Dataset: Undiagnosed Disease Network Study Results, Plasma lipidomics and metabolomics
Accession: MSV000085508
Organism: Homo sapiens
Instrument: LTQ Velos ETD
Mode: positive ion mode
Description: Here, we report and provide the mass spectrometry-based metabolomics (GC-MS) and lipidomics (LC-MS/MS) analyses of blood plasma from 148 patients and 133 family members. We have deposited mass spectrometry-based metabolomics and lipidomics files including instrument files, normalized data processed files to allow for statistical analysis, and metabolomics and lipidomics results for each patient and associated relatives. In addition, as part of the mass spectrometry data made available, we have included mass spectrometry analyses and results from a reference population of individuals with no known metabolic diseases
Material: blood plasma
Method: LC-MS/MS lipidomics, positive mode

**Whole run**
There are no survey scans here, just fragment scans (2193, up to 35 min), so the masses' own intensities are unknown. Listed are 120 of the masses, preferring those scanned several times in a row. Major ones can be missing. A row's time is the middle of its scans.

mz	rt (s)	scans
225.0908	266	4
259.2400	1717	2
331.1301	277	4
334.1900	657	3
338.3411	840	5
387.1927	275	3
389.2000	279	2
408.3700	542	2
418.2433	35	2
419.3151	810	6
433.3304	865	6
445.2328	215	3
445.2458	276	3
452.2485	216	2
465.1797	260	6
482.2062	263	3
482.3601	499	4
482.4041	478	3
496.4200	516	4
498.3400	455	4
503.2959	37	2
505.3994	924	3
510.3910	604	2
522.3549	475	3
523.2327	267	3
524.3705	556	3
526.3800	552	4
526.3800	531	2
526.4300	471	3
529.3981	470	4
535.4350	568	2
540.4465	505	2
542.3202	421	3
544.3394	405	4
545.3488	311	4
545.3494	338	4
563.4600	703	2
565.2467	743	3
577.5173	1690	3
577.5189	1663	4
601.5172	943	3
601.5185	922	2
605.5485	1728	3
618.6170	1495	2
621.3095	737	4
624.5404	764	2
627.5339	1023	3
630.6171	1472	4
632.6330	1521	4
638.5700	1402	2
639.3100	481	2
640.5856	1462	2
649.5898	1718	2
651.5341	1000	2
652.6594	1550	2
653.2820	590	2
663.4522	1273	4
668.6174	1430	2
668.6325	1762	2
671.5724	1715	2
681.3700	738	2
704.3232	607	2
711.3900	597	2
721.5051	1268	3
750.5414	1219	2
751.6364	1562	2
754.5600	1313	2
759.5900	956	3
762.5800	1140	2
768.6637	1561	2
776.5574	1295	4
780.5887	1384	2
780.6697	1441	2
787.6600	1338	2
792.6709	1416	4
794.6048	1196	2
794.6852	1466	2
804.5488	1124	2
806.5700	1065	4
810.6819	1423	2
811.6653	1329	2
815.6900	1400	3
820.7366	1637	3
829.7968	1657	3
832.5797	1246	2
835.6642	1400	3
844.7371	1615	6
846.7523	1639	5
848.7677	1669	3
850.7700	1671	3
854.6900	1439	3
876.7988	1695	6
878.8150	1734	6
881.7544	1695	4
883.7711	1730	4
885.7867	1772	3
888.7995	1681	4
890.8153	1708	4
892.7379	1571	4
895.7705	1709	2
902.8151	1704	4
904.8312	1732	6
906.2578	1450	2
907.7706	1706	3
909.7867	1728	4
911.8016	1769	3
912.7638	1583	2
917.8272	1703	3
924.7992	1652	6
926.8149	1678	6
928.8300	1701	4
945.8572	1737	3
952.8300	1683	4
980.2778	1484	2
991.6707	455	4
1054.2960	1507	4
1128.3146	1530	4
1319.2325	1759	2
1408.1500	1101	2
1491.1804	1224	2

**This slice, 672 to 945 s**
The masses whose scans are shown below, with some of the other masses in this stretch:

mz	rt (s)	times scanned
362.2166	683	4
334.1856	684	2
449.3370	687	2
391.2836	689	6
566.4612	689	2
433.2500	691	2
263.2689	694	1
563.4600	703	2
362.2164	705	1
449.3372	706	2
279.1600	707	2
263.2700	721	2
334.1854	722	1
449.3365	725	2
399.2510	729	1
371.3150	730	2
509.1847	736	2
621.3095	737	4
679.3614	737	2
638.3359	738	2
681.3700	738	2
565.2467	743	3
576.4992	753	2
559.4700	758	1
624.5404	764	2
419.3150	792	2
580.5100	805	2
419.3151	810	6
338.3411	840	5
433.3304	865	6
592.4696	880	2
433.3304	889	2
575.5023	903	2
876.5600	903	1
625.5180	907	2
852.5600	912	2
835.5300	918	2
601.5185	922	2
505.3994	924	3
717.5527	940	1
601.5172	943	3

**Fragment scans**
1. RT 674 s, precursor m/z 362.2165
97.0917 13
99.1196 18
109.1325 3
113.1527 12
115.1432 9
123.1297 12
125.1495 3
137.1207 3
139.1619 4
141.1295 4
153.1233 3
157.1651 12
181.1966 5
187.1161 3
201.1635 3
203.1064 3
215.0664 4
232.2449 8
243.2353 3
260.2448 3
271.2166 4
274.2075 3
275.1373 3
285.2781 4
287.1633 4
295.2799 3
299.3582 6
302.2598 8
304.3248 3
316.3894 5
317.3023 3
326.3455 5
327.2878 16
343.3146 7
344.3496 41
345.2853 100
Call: The ion is C17H32NO7+. A better scan would help confirm this.

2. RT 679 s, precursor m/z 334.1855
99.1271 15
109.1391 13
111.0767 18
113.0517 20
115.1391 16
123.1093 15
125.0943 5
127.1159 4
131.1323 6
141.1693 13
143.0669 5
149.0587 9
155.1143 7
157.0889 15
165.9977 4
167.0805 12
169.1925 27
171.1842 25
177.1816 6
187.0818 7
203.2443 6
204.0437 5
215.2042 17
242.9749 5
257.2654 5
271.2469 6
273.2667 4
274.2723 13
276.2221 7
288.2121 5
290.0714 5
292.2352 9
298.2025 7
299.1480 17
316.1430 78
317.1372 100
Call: The ion is C15H28NO7+. A better scan would help confirm this.

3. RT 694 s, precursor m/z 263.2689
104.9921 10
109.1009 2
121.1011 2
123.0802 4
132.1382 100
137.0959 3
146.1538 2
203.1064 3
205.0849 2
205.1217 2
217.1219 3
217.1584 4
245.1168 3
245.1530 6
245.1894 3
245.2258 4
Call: Ion formula probably C14H35N2O2+. (p = 0.74).
Peaks:
- 132.1382 = C7H18NO+ (C7H17NO lost)

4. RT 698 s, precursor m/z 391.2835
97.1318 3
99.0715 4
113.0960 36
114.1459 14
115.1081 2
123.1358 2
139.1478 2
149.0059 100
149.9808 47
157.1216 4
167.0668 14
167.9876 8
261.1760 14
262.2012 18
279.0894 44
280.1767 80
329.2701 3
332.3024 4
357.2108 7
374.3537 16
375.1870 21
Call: Ion formula probably C24H39O4+. Much of the strong signal is not assigned to this ion.

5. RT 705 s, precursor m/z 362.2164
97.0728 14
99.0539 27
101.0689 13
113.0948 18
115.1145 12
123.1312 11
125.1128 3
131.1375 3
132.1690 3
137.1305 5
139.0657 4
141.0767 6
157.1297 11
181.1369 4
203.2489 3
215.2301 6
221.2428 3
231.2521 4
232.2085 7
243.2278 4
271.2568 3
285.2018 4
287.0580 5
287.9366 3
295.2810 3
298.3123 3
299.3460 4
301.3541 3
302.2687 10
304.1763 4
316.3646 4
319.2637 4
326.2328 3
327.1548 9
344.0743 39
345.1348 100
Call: The ion is C17H32NO7+. A better scan would help confirm this.

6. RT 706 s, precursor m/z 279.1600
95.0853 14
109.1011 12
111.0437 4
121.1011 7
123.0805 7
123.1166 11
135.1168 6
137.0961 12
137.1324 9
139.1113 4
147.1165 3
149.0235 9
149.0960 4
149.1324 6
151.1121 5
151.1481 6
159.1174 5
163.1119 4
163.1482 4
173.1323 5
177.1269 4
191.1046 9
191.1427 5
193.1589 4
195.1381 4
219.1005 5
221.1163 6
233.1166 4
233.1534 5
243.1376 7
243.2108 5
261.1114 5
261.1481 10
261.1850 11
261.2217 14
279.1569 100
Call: Losses from the precursor: C3H2O3 to 193.1589. Fragments with one fitting formula: 173.1323 C13H17+, 163.1482 C12H19+, 163.1119 C11H15O+, 151.1481 C11H19+, 151.1121 C10H15O+, 149.1324 C11H17+, 149.0960 C10H13O+, 147.1165 C11H15+, 139.1113 C9H15O+, 137.1324 C10H17+, 137.0961 C9H13O+, 135.1168 C10H15+, 123.1166 C9H15+, 123.0805 C8H11O+, 121.1011 C9H13+, 111.0437 C6H7O2+, 109.1011 C8H13+, 95.0853 C7H11+. No confident formula. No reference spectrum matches.

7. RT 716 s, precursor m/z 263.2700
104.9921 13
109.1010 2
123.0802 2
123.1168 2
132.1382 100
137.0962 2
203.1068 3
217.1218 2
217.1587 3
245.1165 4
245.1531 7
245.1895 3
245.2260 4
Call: Ion formula probably C14H35N2O2+. (p = 0.74).
Peaks:
- 132.1382 = C7H18NO+ (C7H17NO lost)

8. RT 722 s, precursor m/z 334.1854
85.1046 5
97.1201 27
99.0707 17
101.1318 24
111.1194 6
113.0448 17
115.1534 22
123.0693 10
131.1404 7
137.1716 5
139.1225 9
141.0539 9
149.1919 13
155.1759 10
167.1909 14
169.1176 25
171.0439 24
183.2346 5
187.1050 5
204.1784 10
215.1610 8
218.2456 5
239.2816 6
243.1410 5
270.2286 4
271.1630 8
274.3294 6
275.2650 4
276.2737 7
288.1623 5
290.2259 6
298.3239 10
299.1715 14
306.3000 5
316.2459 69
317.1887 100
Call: Fragments with one fitting formula: 139.1225 C8H15N2+, 101.1318 C7H17+. No confident formula. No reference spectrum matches.

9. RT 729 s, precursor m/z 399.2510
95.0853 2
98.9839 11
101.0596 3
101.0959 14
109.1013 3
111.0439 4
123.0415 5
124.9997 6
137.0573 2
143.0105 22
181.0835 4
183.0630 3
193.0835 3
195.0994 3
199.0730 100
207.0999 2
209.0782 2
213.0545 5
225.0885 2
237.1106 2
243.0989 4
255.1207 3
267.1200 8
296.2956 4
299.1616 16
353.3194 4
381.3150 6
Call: Likely Tri(butoxyethyl)phosphate, CCCCOCCOP(=O)(OCCOCCCC)OCCOCCCC (C18H39O7P, [M+H]+). (p = 0.89). Class: Organic phosphoric acids and derivatives.
Peaks:
- 299.1616 = C12H28O6P+ (*OP(=O)(OCCOCCCC)OCCOCCCC)
- 243.0989 = C8H20O6P+ (C10H20O lost)
- 199.0730 = C6H16O5P+
- 143.0105 = C2H8O5P+
- 124.9997 = C2H6O4P+
- 101.0959 = C6H13O+ (*CCOCCCC)
- 98.9839 = H4O4P+
Chance of each structure for C18H39O7P [M+H]+:
- Tri(butoxyethyl)phosphate, CCCCOCCOP(=O)(OCCOCCCC)OCCOCCCC, p=89%
- not listed, p=11%

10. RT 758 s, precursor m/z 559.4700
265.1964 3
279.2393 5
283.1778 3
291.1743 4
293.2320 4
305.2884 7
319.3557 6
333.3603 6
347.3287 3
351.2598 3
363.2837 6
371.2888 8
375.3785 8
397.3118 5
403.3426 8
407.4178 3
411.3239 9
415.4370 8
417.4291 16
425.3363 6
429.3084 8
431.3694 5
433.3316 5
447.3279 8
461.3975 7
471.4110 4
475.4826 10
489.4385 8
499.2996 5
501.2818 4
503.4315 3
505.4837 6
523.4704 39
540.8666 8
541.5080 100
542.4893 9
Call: Ion formula probably C36H63O4+. A better scan would help confirm this.

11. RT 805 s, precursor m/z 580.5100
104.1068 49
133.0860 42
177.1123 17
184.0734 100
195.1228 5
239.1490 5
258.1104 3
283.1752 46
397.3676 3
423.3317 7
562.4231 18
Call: Fragments with one fitting formula: 133.0860 C6H13O3+, 104.1068 C5H14NO+. No confident formula. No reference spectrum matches.

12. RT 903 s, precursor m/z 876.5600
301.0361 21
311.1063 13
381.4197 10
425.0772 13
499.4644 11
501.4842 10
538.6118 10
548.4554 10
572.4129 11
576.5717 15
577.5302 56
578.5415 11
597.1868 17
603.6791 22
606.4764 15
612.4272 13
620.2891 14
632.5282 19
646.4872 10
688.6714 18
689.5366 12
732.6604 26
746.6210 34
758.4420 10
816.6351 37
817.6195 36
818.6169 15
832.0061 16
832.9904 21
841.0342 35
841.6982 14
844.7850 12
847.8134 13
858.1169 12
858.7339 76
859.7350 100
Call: Ion formula probably C45H83NO13P+. A better scan would help confirm this.

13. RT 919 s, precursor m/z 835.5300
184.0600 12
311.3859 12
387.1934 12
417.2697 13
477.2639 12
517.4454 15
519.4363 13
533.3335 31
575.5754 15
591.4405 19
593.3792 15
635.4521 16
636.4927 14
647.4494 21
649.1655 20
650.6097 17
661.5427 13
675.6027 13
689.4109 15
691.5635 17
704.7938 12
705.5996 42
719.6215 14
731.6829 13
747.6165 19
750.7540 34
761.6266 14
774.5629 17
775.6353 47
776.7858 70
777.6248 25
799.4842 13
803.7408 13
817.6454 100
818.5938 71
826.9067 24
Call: Ion formula probably C48H76NaO10+. A better scan would help confirm this. Much of the strong signal is not assigned to this ion.

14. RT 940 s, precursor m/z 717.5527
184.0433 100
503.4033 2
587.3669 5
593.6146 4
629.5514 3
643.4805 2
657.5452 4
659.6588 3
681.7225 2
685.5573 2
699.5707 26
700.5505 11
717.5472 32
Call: Tentative formulas, best first: C39H78N2O7P+, score 0.23. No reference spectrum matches.

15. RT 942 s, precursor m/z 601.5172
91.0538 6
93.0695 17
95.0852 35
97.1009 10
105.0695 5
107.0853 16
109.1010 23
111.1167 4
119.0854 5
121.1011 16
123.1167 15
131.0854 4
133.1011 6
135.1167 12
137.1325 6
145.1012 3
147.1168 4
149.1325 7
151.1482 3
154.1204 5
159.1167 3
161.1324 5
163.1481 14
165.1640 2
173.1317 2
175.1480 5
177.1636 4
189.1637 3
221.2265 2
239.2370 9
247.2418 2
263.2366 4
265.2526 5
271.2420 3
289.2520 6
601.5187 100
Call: C39H69O4+; most likely C39H70O5 as [M+H-H2O]+. No structure assigned. (p = 0.96). Class: Glycerolipids.
Peaks:
- 601.5187 = precursor
- 289.2520 = C20H33O+
- 271.2420 = C20H31+
- 265.2526 = C18H33O+
- 263.2366 = C18H31O+
- 247.2418 = C18H31+
- 239.2370 = C16H31O+
- 221.2265 = C16H29+
- 189.1637 = C14H21+
- 177.1636 = C13H21+
- 175.1480 = C13H19+
- 173.1317 = C13H17+
- 165.1640 = C12H21+
- 163.1481 = C12H19+
- 161.1324 = C12H17+
- 159.1167 = C12H15+
- 151.1482 = C11H19+
- 149.1325 = C11H17+
- 147.1168 = C11H15+
- 145.1012 = C11H13+
- 137.1325 = C10H17+
- 135.1167 = C10H15+
- 133.1011 = C10H13+
- 131.0854 = C10H11+
- 123.1167 = C9H15+
- 121.1011 = C9H13+
- 119.0854 = C9H11+
- 111.1167 = C8H15+
- 109.1010 = C8H13+
- 107.0853 = C8H11+
- 105.0695 = C8H9+
- 97.1009 = C7H13+
- 95.0852 = C7H11+
- 93.0695 = C7H9+
- 91.0538 = C7H7+

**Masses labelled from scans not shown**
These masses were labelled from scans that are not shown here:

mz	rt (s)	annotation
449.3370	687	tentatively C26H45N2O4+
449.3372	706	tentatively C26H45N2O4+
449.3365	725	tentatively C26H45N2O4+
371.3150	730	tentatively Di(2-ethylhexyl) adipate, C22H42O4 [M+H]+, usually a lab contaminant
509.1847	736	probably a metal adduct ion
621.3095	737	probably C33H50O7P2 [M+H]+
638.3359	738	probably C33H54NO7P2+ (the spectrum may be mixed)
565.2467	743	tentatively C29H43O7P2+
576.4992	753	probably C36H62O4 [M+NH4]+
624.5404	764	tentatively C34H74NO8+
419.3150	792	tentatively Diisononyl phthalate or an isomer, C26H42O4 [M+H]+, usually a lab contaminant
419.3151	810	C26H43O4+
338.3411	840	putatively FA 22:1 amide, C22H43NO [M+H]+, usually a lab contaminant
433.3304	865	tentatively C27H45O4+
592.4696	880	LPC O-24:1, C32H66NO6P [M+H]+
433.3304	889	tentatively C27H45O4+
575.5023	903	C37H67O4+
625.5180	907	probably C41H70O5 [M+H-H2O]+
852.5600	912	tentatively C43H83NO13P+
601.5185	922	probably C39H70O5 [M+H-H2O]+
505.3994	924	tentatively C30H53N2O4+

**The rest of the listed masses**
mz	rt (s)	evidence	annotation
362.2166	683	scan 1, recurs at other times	probably C17H32NO7+ (perhaps background, or a peak's tail)
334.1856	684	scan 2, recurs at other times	probably C15H28NO7+ (perhaps background, or a peak's tail)
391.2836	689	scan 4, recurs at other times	tentatively C24H39O4+ (the spectrum may be mixed) (perhaps background, or a peak's tail)
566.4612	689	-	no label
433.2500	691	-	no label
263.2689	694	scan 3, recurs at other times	tentatively C14H35N2O2+ (perhaps background, or a peak's tail)
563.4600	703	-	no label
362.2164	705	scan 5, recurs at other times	probably C17H32NO7+ (perhaps background, or a peak's tail)
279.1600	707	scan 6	no label
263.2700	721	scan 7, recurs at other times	tentatively C14H35N2O2+ (perhaps background, or a peak's tail)
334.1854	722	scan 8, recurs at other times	no label (perhaps background, or a peak's tail)
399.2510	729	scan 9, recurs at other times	likely Tri(butoxyethyl)phosphate, C18H39O7P [M+H]+, usually a lab contaminant (perhaps background, or a peak's tail)
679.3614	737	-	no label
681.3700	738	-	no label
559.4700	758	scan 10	tentatively C36H63O4+
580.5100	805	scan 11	no label
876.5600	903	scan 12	tentatively C45H83NO13P+
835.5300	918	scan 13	tentatively C48H76NaO10+ (the spectrum may be mixed)
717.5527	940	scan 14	no label
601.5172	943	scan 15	probably C39H70O5 [M+H-H2O]+